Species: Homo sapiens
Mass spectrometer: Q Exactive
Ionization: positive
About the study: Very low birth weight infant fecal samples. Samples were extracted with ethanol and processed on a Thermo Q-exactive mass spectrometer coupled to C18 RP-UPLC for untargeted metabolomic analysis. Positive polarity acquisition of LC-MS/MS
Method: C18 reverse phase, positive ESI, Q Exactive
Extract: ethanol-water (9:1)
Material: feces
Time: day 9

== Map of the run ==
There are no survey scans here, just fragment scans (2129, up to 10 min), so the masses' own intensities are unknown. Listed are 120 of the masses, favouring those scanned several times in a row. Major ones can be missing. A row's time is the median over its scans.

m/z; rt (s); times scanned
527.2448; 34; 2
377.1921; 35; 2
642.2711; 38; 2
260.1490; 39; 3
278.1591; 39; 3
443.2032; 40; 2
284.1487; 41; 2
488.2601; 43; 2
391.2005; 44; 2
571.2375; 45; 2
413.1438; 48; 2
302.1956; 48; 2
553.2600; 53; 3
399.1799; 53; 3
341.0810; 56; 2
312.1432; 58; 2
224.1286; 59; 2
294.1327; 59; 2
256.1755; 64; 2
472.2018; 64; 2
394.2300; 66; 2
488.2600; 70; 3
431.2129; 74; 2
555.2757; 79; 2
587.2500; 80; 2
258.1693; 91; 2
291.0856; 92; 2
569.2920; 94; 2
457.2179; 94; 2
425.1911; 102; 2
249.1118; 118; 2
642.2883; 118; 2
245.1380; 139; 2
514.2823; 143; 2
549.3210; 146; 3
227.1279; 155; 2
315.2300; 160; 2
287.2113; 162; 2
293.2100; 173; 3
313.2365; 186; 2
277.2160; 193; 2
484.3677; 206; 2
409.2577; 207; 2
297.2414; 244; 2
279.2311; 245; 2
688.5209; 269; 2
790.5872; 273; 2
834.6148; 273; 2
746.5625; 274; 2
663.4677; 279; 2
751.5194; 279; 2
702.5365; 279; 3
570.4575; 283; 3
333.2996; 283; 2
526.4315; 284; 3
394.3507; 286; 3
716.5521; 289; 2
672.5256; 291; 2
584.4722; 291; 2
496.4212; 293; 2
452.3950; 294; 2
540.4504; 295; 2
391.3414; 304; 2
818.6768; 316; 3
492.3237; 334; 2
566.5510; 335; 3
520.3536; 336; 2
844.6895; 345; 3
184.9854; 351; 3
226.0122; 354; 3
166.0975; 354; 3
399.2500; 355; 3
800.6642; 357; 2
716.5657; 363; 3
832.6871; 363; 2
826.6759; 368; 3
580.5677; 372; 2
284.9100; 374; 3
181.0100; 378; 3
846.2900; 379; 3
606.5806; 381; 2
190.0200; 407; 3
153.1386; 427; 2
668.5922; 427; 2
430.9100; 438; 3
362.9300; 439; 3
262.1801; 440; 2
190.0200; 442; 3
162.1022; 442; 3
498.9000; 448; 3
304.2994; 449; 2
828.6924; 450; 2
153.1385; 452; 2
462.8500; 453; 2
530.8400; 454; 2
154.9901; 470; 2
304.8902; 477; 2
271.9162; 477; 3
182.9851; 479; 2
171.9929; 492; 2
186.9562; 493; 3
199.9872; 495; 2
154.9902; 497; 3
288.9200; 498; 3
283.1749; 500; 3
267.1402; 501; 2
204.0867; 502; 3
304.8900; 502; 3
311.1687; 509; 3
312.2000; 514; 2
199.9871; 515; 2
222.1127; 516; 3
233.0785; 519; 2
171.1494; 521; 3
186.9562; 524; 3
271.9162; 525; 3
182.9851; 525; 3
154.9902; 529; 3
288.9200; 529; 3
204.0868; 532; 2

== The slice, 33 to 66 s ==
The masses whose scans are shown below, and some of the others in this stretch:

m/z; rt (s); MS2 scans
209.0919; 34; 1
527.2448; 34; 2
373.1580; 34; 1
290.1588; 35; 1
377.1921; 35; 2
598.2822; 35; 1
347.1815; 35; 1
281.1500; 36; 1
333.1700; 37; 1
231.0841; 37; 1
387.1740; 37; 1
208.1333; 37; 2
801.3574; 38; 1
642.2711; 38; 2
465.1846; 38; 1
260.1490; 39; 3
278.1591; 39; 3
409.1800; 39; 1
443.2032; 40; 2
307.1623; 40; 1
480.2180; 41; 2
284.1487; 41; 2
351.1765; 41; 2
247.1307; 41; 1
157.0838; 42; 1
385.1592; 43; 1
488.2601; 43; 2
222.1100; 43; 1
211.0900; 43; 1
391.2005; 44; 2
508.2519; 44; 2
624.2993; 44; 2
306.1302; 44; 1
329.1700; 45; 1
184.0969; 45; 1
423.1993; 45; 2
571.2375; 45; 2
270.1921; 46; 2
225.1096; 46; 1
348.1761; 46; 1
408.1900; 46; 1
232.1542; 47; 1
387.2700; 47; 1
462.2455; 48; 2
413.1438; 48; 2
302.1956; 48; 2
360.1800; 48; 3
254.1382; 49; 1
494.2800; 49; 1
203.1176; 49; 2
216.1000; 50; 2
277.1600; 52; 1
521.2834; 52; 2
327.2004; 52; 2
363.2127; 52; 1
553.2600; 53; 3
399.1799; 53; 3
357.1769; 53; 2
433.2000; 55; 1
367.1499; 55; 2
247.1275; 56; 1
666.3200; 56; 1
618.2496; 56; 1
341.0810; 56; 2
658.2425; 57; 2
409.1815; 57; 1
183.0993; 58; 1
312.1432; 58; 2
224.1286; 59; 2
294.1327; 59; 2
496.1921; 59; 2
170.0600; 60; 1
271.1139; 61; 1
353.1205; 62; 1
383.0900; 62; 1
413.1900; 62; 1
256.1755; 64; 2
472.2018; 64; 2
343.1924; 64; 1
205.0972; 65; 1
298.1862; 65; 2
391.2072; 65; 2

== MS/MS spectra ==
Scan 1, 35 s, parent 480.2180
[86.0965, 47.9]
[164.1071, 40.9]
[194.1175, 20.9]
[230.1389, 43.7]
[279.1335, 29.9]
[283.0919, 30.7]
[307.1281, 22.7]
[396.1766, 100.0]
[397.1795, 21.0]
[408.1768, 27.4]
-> C19H34N3O11+; most likely C19H33N3O11 as [M+H]+. No structure assigned. (p = 0.92).
Fragment ions:
  408.1768 C19H26N3O7+
  396.1766 C18H26N3O7+
  230.1389 C11H20NO4+
  194.1175 C11H16NO2+
  164.1071 C10H14NO+
  86.0965 C5H12N+

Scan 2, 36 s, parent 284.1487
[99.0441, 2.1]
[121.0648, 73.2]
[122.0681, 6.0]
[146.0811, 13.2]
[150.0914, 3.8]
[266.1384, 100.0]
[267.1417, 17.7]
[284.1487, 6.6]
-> Ion formula C14H22NO5+; adduct and structure open. (p = 0.97).
Fragment ions:
  284.1487 C14H22NO5+ precursor
  266.1384 C14H20NO4+ (loss of H2O)
  146.0811 C6H12NO3+
  121.0648 C8H9O+

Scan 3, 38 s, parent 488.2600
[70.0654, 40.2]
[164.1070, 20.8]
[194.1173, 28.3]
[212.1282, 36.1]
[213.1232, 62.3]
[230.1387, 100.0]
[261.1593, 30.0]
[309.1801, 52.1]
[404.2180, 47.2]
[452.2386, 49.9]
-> C22H38N3O9+; most likely C22H37N3O9 as [M+H]+. No structure assigned. (p = 0.83).
Candidates for C22H37N3O9 [M+H]+, with the chance of each:
  CC(C)CC(NCC(=O)C(O)C(O)C(O)CO)C(=O)N1CCCC1C(=O)N1CCCC1C(=O)O (in silico) 0.09
  CCC(C)C(NCC(=O)C(O)C(O)C(O)CO)C(=O)N1CCCC1C(=O)N1CCCC1C(=O)O (in silico) 0.05
  something else 0.86
Fragment ions:
  452.2386 C22H34N3O7+ (loss of 2 H2O)
  404.2180 C21H30N3O5+
  309.1801 C16H25N2O4+
  261.1593 C15H21N2O2+
  230.1387 C11H20NO4+
  213.1232 C10H17N2O3+
  212.1282 C11H18NO3+
  194.1173 C11H16NO2+
  164.1070 C10H14NO+
  70.0654 C4H8N+

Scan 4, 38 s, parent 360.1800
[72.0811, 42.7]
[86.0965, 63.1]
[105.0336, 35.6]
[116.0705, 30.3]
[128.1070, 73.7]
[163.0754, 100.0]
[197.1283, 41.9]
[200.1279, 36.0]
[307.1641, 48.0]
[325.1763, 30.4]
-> Ion formula C20H26NO5+; adduct and structure open. A better scan would help confirm this. (p = 0.96).
Candidates for C20H22O5 [M+NH4]+, with the chance of each:
  Di(propylene glycol) dibenzoate, CC(COCC(C)OC(=O)c1ccccc1)OC(=O)c1ccccc1 0.18
  something else 0.82
Fragment ions:
  200.1279 C10H18NO3+
  163.0754 C10H11O2+
  128.1070 C7H14NO+
  116.0705 C5H10NO2+
  105.0336 C7H5O+
  86.0965 C5H12N+
  72.0811 C4H10N+

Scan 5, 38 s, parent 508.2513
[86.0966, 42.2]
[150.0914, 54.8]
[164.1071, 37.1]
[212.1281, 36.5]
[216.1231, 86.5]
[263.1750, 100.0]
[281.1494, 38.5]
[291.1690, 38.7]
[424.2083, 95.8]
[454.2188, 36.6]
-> C21H38N3O11+; most likely C21H37N3O11 as [M+H]+. No structure assigned. (p = 0.85).
Fragment ions:
  454.2188 C21H32N3O8+ (loss of 3 H2O)
  424.2083 C20H30N3O7+
  281.1494 C14H21N2O4+
  263.1750 C15H23N2O2+
  216.1231 C10H18NO4+
  212.1281 C11H18NO3+
  164.1071 C10H14NO+
  150.0914 C9H12NO+
  86.0966 C5H12N+

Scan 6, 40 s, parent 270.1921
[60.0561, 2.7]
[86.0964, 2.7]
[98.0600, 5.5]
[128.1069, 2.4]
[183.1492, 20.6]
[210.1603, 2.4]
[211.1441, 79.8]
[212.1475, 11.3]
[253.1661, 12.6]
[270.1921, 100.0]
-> Tentatively cyclo(L-Leu-Arg), CC(C)CC1NC(=O)C(CCCNC(=N)N)NC1=O or a related isomer (C12H23N5O2, [M+H]+). (p = 0.51). Class: Carboxylic acids and derivatives.
Candidates for C12H23N5O2 [M+H]+, with the chance of each:
  cyclo(L-Leu-Arg), CC(C)CC1NC(=O)C(CCCNC(=N)N)NC1=O 0.36
  CCC(C)C1NC(=O)C(CCCNC(=N)N)NC1=O (in silico) 0.08
  something else 0.56
Fragment ions:
  270.1921 C12H24N5O2+ precursor
  253.1661 C12H21N4O2+ (loss of NH3)
  211.1441 C11H19N2O2+ (loss of CH5N3)
  183.1492 C10H19N2O+ (loss of C2H5N3O)
  98.0600 C5H8NO+

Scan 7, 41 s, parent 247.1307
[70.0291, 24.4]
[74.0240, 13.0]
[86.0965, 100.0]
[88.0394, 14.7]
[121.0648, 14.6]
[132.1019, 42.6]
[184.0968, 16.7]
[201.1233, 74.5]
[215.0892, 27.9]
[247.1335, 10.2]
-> C10H19N2O5+; most likely C10H18N2O5 as [M+H]+. No structure assigned. (p = 0.94).
Candidates for C10H18N2O5 [M+H]+, with the chance of each:
  beta-Aspartylleucine, CC(C)CC(NC(=O)CC(N)C(=O)O)C(=O)O 0.43
  Asp-Ile, CCC(C)C(NC(=O)C(N)CC(=O)O)C(=O)O 0.03
  something else 0.54
Fragment ions:
  201.1233 C9H17N2O3+ (loss of CH2O2)
  184.0968 C9H14NO3+ (loss of CH5NO2)
  132.1019 C6H14NO2+
  121.0648 C8H9O+
  88.0394 C3H6NO2+
  86.0965 C5H12N+
  74.0240 C2H4NO2+
  70.0291 C3H4NO+

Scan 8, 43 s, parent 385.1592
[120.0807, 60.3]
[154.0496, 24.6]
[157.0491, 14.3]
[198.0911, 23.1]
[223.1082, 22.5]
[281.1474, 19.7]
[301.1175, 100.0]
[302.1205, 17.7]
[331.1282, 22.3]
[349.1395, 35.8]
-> C17H25N2O8+; most likely C17H24N2O8 as [M+H]+. No structure assigned. (p = 0.96). Class: Carboxylic acids and derivatives.
Candidates for C17H24N2O8 [M+H]+, with the chance of each:
  O=C(O)CNC(=O)C(Cc1ccccc1)NCC(=O)C(O)C(O)C(O)CO (in silico) 0.09
  O=C(O)CNC(=O)C(Cc1ccccc1)NCC1(O)OC(CO)C(O)C1O (in silico) 0.06
  something else 0.85
Fragment ions:
  349.1395 C17H21N2O6+ (loss of 2 H2O)
  331.1282 C17H19N2O5+ (loss of 3 H2O)
  301.1175 C16H17N2O4+
  223.1082 C11H15N2O3+
  198.0911 C13H12NO+
  157.0491 C7H9O4+
  154.0496 C7H8NO3+
  120.0807 C8H10N+

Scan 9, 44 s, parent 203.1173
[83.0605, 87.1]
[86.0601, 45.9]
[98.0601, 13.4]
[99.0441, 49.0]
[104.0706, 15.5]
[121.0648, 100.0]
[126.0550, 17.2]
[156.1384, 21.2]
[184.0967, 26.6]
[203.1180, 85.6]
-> C12H15N2O+; most likely C12H14N2O as [M+H]+. No structure assigned. (p = 0.78).
Candidates for C12H14N2O [M+H]+, with the chance of each:
  Cc1nccn1C(C)c1ccc(O)cc1 (in silico) 0.06
  Cc1nccn1C(C)c1cccc(O)c1 (in silico) 0.04
  Cc1nccn1C(C)(O)c1ccccc1 (in silico) 0.04
  something else 0.86
Fragment ions:
  203.1180 C12H15N2O+ precursor
  121.0648 C8H9O+ (loss of C4H6N2)
  98.0601 C5H8NO+
  86.0601 C4H8NO+
  83.0605 C4H7N2+

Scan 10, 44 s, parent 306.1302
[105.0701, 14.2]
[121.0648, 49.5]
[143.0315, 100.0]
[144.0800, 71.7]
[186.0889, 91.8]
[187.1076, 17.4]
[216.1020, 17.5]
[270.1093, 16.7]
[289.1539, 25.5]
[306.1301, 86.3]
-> C14H21NNaO5+; most likely C14H21NO5 as [M+Na]+. No structure assigned. (p = 0.98).
Fragment ions:
  306.1301 C14H21NNaO5+ precursor
  216.1020 C13H14NO2+
  186.0889 C10H13NNaO+
  144.0800 C10H10N+
  143.0315 C4H8NaO4+
  121.0648 C8H9O+
  105.0701 C8H9+

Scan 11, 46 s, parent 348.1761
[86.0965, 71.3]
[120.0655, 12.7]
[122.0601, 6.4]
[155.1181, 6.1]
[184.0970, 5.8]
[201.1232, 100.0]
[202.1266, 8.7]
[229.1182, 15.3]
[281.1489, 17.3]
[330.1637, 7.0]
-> C14H26N3O7+; most likely C14H25N3O7 as [M+H]+. No structure assigned. (p = 0.98).
Candidates for C14H25N3O7 [M+H]+, with the chance of each:
  Asp-Leu-Thr, CC(C)CC(NC(=O)C(N)CC(=O)O)C(=O)NC(C(=O)O)C(C)O 0.20
  Asp-Ile-Thr, CCC(C)C(NC(=O)C(N)CC(=O)O)C(=O)NC(C(=O)O)C(C)O 0.13
  something else 0.67
Fragment ions:
  229.1182 C10H17N2O4+
  201.1232 C9H17N2O3+
  184.0970 C9H14NO3+
  155.1181 C8H15N2O+
  122.0601 C7H8NO+
  120.0655 C4H10NO3+
  86.0965 C5H12N+

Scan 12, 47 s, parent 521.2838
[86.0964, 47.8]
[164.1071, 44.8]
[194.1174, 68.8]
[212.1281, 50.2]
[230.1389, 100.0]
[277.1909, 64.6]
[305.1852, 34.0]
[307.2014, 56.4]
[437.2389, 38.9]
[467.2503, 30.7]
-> C22H41N4O10+; most likely C22H40N4O10 as [M+H]+. No structure assigned. (p = 0.91). Class: Carboxylic acids and derivatives.
Fragment ions:
  467.2503 C22H35N4O7+ (loss of 3 H2O)
  307.2014 C17H27N2O3+
  277.1909 C16H25N2O2+
  230.1389 C11H20NO4+
  212.1281 C11H18NO3+
  194.1174 C11H16NO2+
  164.1071 C10H14NO+
  86.0964 C5H12N+

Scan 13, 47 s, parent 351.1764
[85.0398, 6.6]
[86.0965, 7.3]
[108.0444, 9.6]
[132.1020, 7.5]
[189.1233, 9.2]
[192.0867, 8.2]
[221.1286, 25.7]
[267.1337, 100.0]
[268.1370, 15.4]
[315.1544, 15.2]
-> C14H27N2O8+; most likely C14H26N2O8 as [M+H]+. No structure assigned. (p = 0.97). Class: Carboxylic acids and derivatives.
Fragment ions:
  315.1544 C14H23N2O6+ (loss of 2 H2O)
  267.1337 C13H19N2O4+
  221.1286 C12H17N2O2+
  192.0867 C7H14NO5+
  189.1233 C8H17N2O3+
  132.1020 C6H14NO2+
  108.0444 C6H6NO+
  86.0965 C5H12N+
  85.0398 C3H5N2O+

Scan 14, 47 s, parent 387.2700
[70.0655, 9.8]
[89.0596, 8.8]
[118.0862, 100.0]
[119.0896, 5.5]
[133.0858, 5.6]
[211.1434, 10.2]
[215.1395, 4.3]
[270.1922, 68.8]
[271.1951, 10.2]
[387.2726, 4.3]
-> Ion formula probably C17H35N6O4+. (p = 0.64).
Fragment ions:
  387.2726 C17H35N6O4+ precursor
  270.1922 C12H24N5O2+
  215.1395 C10H19N2O3+
  211.1434 C11H19N2O2+
  118.0862 C5H12NO2+
  70.0655 C4H8N+

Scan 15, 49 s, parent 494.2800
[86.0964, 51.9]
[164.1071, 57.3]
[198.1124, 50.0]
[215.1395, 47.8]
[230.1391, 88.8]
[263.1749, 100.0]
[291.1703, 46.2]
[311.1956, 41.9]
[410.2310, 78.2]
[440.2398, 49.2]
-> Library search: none. Formula: undetermined. By mass alone: 86.0964 C5H12N+. Possible markers: 86.0964 (leucine or isoleucine immonium).

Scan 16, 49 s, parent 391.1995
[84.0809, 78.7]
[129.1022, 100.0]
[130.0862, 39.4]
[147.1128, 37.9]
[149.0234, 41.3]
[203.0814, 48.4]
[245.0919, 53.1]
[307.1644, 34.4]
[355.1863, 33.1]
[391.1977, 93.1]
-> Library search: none. Formula: undetermined. By mass alone: 147.1128 C6H15N2O2+, 84.0809 C5H10N+. Possible markers: 84.0809 (lysine or pipecolate immonium).

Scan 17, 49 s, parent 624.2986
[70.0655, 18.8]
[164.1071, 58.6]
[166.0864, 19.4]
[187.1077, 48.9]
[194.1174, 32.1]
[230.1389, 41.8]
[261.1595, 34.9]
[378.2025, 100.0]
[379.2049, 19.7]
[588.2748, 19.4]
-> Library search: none. Candidate ion formulas, none certain: C26H46N3O14+, score 0.08. By mass alone: 70.0655 C4H8N+. Possible markers: 70.0655 (proline immonium).

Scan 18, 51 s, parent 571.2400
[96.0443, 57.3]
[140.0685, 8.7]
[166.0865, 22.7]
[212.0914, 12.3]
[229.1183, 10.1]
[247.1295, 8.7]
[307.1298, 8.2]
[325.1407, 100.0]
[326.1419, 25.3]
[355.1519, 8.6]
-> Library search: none. Formula: undetermined.

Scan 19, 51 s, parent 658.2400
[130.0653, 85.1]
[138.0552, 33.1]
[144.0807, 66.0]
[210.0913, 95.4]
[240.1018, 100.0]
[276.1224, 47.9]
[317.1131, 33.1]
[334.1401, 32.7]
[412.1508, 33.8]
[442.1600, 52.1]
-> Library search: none. Formula: undetermined. By mass alone: 144.0807 C10H10N+, 138.0552 C7H8NO2+, 130.0653 C9H8N+. Possible markers: 130.0653 (indole methylene).

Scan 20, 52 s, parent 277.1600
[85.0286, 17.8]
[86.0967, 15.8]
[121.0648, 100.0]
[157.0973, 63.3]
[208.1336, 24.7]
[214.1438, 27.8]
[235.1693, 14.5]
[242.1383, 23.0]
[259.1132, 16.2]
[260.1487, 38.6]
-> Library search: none. Formula: undetermined. By mass alone: 86.0967 C5H12N+, 85.0286 C4H5O2+. Possible markers: 86.0967 (leucine or isoleucine immonium).

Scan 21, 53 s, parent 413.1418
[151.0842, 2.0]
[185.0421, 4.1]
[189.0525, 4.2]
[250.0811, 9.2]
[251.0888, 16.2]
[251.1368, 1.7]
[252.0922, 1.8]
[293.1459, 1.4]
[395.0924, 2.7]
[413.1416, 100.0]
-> Tentatively COc1cc(CC(O)CO)cc(OC)c1OC1OC(CO)C(O)C(O)C1O or a related isomer (C17H26O10, [M+Na]+). (p = 0.59).
Fragment ions:
  413.1416 C17H26NaO10+ precursor
  251.0888 C11H16NaO5+
  250.0811 C11H15NaO5+•
  189.0525 C9H10NaO3+
  185.0421 C6H10NaO5+

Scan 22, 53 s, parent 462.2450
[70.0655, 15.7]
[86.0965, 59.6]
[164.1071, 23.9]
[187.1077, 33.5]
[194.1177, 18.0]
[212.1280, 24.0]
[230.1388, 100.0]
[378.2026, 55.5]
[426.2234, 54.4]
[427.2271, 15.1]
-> C20H36N3O9+; most likely C20H35N3O9 as [M+H]+. No structure assigned. (p = 0.93). Class: Carboxylic acids and derivatives.
Candidates for C20H35N3O9 [M+H]+, with the chance of each:
  CCC(C)C(NCC(=O)C(O)C(O)C(O)CO)C(=O)N1CCCC1C(=O)NC(C)C(=O)O (in silico) 0.09
  CC(C)CC(NCC(=O)C(O)C(O)C(O)CO)C(=O)N1CCCC1C(=O)NC(C)C(=O)O (in silico) 0.09
  something else 0.82
Fragment ions:
  426.2234 C20H32N3O7+ (loss of 2 H2O)
  378.2026 C19H28N3O5+
  230.1388 C11H20NO4+
  212.1280 C11H18NO3+
  194.1177 C11H16NO2+
  187.1077 C8H15N2O3+
  164.1071 C10H14NO+
  86.0965 C5H12N+
  70.0655 C4H8N+

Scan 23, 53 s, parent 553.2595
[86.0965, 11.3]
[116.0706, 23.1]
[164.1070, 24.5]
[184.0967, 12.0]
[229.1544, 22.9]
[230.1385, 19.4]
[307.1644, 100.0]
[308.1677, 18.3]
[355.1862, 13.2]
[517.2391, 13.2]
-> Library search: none. Formula: undetermined. Mass differences fit 2 H2O to 517.2391, C12H20O10 to 229.1544. By mass alone: 116.0706 C5H10NO2+, 86.0965 C5H12N+.

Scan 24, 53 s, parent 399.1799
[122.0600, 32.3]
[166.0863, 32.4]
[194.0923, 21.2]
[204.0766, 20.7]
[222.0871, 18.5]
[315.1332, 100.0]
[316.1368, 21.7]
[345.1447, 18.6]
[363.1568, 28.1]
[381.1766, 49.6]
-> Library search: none. Formula: undetermined.

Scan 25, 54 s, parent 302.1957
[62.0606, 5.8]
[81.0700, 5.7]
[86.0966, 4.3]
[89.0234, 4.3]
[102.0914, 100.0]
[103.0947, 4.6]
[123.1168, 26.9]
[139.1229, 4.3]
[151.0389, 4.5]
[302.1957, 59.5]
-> Tentatively CC1(C)CC(OC(=O)CCC(=O)O)CC(C)(C)N1CCO (C15H27NO5, [M+H]+). (p = 0.64).
Candidates for C15H27NO5 [M+H]+, with the chance of each:
  CC1(C)CC(OC(=O)CCC(=O)O)CC(C)(C)N1CCO 0.64
  CC1(C)CC(O)CC(C)(C)N1CCOC(=O)CCC(=O)O 0.05
  CCON1C(C)(C)CC(OC(=O)CCC(=O)O)CC1(C)C 0.04
  CC(O)N1C(C)(C)CC(OC(=O)CCC(=O)O)CC1(C)C 0.03
  something else 0.24
Fragment ions:
  302.1957 C15H28NO5+ precursor
  151.0389 C8H7O3+
  123.1168 C9H15+
  102.0914 C5H12NO+
  89.0234 C3H5O3+
  86.0966 C5H12N+
  81.0700 C6H9+
  62.0606 C2H8NO+

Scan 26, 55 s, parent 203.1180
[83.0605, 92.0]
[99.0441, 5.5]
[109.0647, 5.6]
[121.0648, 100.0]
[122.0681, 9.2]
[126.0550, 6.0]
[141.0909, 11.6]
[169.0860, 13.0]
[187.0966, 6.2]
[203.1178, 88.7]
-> Ion formula probably C12H15N2O+. (p = 0.69).
Fragment ions:
  203.1178 C12H15N2O+ precursor
  121.0648 C8H9O+ (loss of C4H6N2)
  109.0647 C7H9O+ (loss of C5H6N2)
  83.0605 C4H7N2+

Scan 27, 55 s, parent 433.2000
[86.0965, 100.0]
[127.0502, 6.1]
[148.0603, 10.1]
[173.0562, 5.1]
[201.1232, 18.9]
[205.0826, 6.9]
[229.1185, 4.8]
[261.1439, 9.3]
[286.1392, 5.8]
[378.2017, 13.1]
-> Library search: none. Formula: undetermined. By mass alone: 127.0502 C5H7N2O2+, 86.0965 C5H12N+. Possible markers: 86.0965 (leucine or isoleucine immonium).

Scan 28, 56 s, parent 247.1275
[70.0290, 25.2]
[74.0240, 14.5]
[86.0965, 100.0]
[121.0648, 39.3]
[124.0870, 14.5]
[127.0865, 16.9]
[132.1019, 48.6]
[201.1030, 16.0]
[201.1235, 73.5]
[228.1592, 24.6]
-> C10H19N2O5+; most likely C10H18N2O5 as [M+H]+. No structure assigned. (p = 0.93).
Candidates for C10H18N2O5 [M+H]+, with the chance of each:
  beta-Aspartylleucine, CC(C)CC(NC(=O)CC(N)C(=O)O)C(=O)O 0.43
  Asp-Ile, CCC(C)C(NC(=O)C(N)CC(=O)O)C(=O)O 0.03
  something else 0.54
Fragment ions:
  201.1235 C9H17N2O3+ (loss of CH2O2)
  132.1019 C6H14NO2+
  127.0865 C6H11N2O+
  121.0648 C8H9O+
  86.0965 C5H12N+
  74.0240 C2H4NO2+
  70.0290 C3H4NO+

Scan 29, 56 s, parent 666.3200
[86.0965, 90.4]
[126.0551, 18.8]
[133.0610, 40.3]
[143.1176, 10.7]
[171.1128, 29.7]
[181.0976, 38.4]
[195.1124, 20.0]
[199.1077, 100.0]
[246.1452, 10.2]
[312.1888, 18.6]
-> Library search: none. Formula: undetermined. By mass alone: 86.0965 C5H12N+. Possible markers: 86.0965 (leucine or isoleucine immonium).

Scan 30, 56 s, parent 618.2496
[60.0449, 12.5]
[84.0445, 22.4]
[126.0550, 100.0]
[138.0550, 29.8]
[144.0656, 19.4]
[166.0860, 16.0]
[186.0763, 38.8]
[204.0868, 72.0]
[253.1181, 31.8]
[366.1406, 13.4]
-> C26H40N3O14+; most likely C26H39N3O14 as [M+H]+. No structure assigned. (p = 0.99). Class: Carboxylic acids and derivatives.
Fragment ions:
  366.1406 C14H24NO10+
  253.1181 C12H17N2O4+
  204.0868 C8H14NO5+
  186.0763 C8H12NO4+
  166.0860 C9H12NO2+
  144.0656 C6H10NO3+
  138.0550 C7H8NO2+
  126.0550 C6H8NO2+
  84.0445 C4H6NO+
  60.0449 C2H6NO+

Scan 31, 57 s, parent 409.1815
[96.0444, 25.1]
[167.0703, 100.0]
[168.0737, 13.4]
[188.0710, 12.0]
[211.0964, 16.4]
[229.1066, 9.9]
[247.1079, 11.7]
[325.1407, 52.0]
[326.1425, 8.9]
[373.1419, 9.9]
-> Ion formula probably C19H30NaO8+. The call may need more than this one scan. (p = 0.54).
Fragment ions:
  229.1066 C11H17O5+
  211.0964 C11H15O4+
  167.0703 C9H11O3+

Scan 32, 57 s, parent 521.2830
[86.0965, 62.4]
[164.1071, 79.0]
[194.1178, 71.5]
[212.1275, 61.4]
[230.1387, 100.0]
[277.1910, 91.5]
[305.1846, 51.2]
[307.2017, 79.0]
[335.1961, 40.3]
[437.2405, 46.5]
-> C22H41N4O10+; most likely C22H40N4O10 as [M+H]+. No structure assigned. (p = 0.90). Class: Carboxylic acids and derivatives.
Fragment ions:
  307.2017 C17H27N2O3+
  277.1910 C16H25N2O2+
  230.1387 C11H20NO4+
  212.1275 C11H18NO3+
  194.1178 C11H16NO2+
  164.1071 C10H14NO+
  86.0965 C5H12N+

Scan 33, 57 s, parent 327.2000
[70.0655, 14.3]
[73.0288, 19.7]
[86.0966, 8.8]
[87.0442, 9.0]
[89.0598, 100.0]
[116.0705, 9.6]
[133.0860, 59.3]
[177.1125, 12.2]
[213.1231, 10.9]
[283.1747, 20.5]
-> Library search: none. Formula: undetermined. By mass alone: 116.0705 C5H10NO2+, 89.0598 C4H9O2+, 87.0442 C4H7O2+, 86.0966 C5H12N+, 73.0288 C3H5O2+, 70.0655 C4H8N+. Possible markers: 89.0598 (polyethylene glycol unit).

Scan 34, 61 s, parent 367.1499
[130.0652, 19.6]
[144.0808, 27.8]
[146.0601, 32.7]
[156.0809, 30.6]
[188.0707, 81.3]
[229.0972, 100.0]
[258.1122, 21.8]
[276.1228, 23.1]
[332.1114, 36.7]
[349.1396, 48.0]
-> Tentative: 1-beta-D-Glucopyranosyl-L-tryptophan (C17H22N2O7, [M+H]+), NC(Cc1cn(C2OC(CO)C(O)C(O)C2O)c2ccccc12)C(=O)O, or a close isomer. Compound class: Nucleosides, nucleotides, and analogues / Nucleoside and nucleotide analogues.
Fragment ions:
  332.1114 C17H18NO6+ (loss of H2O + NH3)
  276.1228 C15H18NO4+ (loss of C2H5NO3)
  258.1122 C15H16NO3+
  229.0972 C13H13N2O2+
  188.0707 C11H10NO2+
  156.0809 C11H10N+
  146.0601 C9H8NO+
  144.0808 C10H10N+
  130.0652 C9H8N+

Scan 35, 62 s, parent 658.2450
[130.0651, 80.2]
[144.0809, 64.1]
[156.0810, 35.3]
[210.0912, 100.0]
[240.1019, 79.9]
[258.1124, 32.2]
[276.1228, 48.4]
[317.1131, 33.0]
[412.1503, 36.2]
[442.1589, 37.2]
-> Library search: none. Formula: undetermined. By mass alone: 156.0810 C11H10N+, 144.0809 C10H10N+, 130.0651 C9H8N+. Possible markers: 130.0651 (indole methylene).

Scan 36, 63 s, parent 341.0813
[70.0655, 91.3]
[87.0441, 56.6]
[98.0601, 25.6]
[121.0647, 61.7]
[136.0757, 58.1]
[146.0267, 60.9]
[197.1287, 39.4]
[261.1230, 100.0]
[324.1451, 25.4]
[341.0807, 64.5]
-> Ion formula probably C14H17N2O6S+. A better scan would help confirm this. (p = 0.71).
Candidates for C14H16N2O6S [M+H]+, with the chance of each:
  cyclo(Pro-sTyr), O=C1NC(Cc2ccc(OS(=O)(=O)O)cc2)C(=O)N2CCCC12 0.46
  something else 0.54
Fragment ions:
  341.0807 C14H17N2O6S+ precursor
  261.1230 C14H17N2O3+ (loss of SO3)
  146.0267 C5H8NO2S+
  136.0757 C8H10NO+
  121.0647 C8H9O+
  98.0601 C5H8NO+
  87.0441 C4H7O2+
  70.0655 C4H8N+

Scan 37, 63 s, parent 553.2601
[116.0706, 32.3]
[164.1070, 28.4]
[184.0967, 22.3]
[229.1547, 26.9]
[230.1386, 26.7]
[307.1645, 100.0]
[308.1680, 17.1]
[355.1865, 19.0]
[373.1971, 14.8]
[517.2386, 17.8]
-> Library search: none. Formula: undetermined. Mass differences fit 2 H2O to 517.2386, C6H12O6 to 373.1971, C12H20O10 to 229.1547. By mass alone: 116.0706 C5H10NO2+.

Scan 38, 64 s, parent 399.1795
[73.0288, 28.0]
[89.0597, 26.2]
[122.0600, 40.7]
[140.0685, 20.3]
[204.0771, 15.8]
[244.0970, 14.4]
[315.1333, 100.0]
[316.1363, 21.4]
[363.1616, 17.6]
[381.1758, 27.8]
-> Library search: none. Formula: undetermined. By mass alone: 89.0597 C4H9O2+, 73.0288 C3H5O2+. Possible markers: 89.0597 (polyethylene glycol unit).

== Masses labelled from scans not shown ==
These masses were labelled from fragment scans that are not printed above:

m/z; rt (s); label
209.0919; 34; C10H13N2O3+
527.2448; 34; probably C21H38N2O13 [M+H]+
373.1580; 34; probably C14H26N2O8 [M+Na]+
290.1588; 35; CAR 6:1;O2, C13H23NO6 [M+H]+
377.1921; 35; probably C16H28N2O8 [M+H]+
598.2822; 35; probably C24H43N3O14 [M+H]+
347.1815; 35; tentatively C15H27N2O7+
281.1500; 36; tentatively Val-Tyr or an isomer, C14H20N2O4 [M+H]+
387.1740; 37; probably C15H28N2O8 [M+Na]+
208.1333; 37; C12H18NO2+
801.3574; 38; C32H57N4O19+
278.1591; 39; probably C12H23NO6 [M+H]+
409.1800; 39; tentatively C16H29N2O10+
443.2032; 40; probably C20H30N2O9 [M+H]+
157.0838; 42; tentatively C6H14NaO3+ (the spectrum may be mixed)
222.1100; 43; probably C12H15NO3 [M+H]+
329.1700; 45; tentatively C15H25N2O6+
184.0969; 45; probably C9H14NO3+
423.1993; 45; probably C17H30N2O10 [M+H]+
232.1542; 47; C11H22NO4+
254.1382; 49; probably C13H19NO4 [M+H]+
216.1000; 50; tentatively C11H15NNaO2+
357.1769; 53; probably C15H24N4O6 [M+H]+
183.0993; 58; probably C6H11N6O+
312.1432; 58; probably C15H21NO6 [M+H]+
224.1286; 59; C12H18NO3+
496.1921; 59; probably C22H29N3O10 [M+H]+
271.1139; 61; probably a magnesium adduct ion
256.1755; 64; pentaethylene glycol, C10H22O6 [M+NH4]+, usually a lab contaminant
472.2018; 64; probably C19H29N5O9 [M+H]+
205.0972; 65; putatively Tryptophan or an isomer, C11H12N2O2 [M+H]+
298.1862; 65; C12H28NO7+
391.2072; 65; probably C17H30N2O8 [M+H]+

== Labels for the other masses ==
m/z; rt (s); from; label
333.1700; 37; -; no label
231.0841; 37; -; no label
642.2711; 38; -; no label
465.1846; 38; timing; probably [M+Na]+ of the molecule that gives 443.2032 (C20H30N2O9)
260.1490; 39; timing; probably [M+H-H2O]+ of the molecule that gives 278.1591 (C12H23NO6)
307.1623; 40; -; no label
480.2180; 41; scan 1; probably C19H33N3O11 [M+H]+
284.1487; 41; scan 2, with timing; probably [M+H]+ of the molecule that gives 306.1302 (C14H21NO5)
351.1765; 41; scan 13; probably C14H26N2O8 [M+H]+
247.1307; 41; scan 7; probably C10H18N2O5 [M+H]+
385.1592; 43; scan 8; probably C17H24N2O8 [M+H]+
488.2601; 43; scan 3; probably C22H37N3O9 [M+H]+
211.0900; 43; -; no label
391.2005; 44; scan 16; no label
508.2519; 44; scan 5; probably C21H37N3O11 [M+H]+
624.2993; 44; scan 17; no label
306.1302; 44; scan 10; probably C14H21NO5 [M+Na]+
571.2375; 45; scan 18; no label
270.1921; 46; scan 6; tentatively cyclo(L-Leu-Arg) or an isomer, C12H23N5O2 [M+H]+
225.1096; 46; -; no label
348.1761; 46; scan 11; probably C14H25N3O7 [M+H]+
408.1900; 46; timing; probably [M+NH4]+ of the molecule that gives 413.1438 (tentatively COc1cc(CC(O)CO)cc(OC)c1OC1OC(CO)C(O)C(O)C1O or an isomer)
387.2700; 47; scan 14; tentatively C17H35N6O4+
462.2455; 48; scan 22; probably C20H35N3O9 [M+H]+
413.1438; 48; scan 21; tentatively COc1cc(CC(O)CO)cc(OC)c1OC1OC(CO)C(O)C(O)C1O or an isomer, C17H26O10 [M+Na]+
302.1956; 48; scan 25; tentatively CC1(C)CC(OC(=O)CCC(=O)O)CC(C)(C)N1CCO, C15H27NO5 [M+H]+, usually a lab contaminant
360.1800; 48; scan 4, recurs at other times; probably C20H26NO5+ (perhaps background, or a peak's tail)
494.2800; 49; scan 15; no label
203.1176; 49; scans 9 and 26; probably C12H14N2O [M+H]+
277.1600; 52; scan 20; no label
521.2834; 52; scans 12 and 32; probably C22H40N4O10 [M+H]+
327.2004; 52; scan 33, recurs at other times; no label (perhaps background, or a peak's tail)
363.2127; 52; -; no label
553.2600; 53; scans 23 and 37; no label
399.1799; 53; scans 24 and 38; no label
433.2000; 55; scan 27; no label
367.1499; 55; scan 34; tentatively 1-beta-D-Glucopyranosyl-L-tryptophan or an isomer, C17H22N2O7 [M+H]+
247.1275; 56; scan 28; probably C10H18N2O5 [M+H]+
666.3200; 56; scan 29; no label
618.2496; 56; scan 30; probably C26H39N3O14 [M+H]+
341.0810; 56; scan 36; tentatively C14H17N2O6S+
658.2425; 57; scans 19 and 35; no label
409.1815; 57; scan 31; tentatively C19H30NaO8+
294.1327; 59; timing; probably [M+H-H2O]+ of the molecule that gives 312.1432 (C15H21NO6)
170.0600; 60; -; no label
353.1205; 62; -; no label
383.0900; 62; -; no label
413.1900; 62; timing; probably [M+Na]+ of the molecule that gives 391.2072 (C17H30N2O8)
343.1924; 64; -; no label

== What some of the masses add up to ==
- At 39 s, 2 masses probably come from one molecule, C12H23NO6: 278.1591 [M+H]+ and 260.1490 [M+H-H2O]+.
- At 40 s, 2 masses probably come from one molecule, C20H30N2O9: 443.2032 [M+H]+ and 465.1846 [M+Na]+.
- At 44 s, 2 masses probably come from one molecule, C14H21NO5: 306.1302 [M+Na]+ and 284.1487 [M+H]+.
- At 48 s, 2 masses probably come from one molecule, tentatively COc1cc(CC(O)CO)cc(OC)c1OC1OC(CO)C(O)C(O)C1O or an isomer (C17H26O10): 413.1438 [M+Na]+ and 408.1900 [M+NH4]+.
- At 58 s, 2 masses probably come from one molecule, C15H21NO6: 312.1432 [M+H]+ and 294.1327 [M+H-H2O]+.
- At 65 s, 2 masses probably come from one molecule, C17H30N2O8: 391.2072 [M+H]+ and 413.1900 [M+Na]+.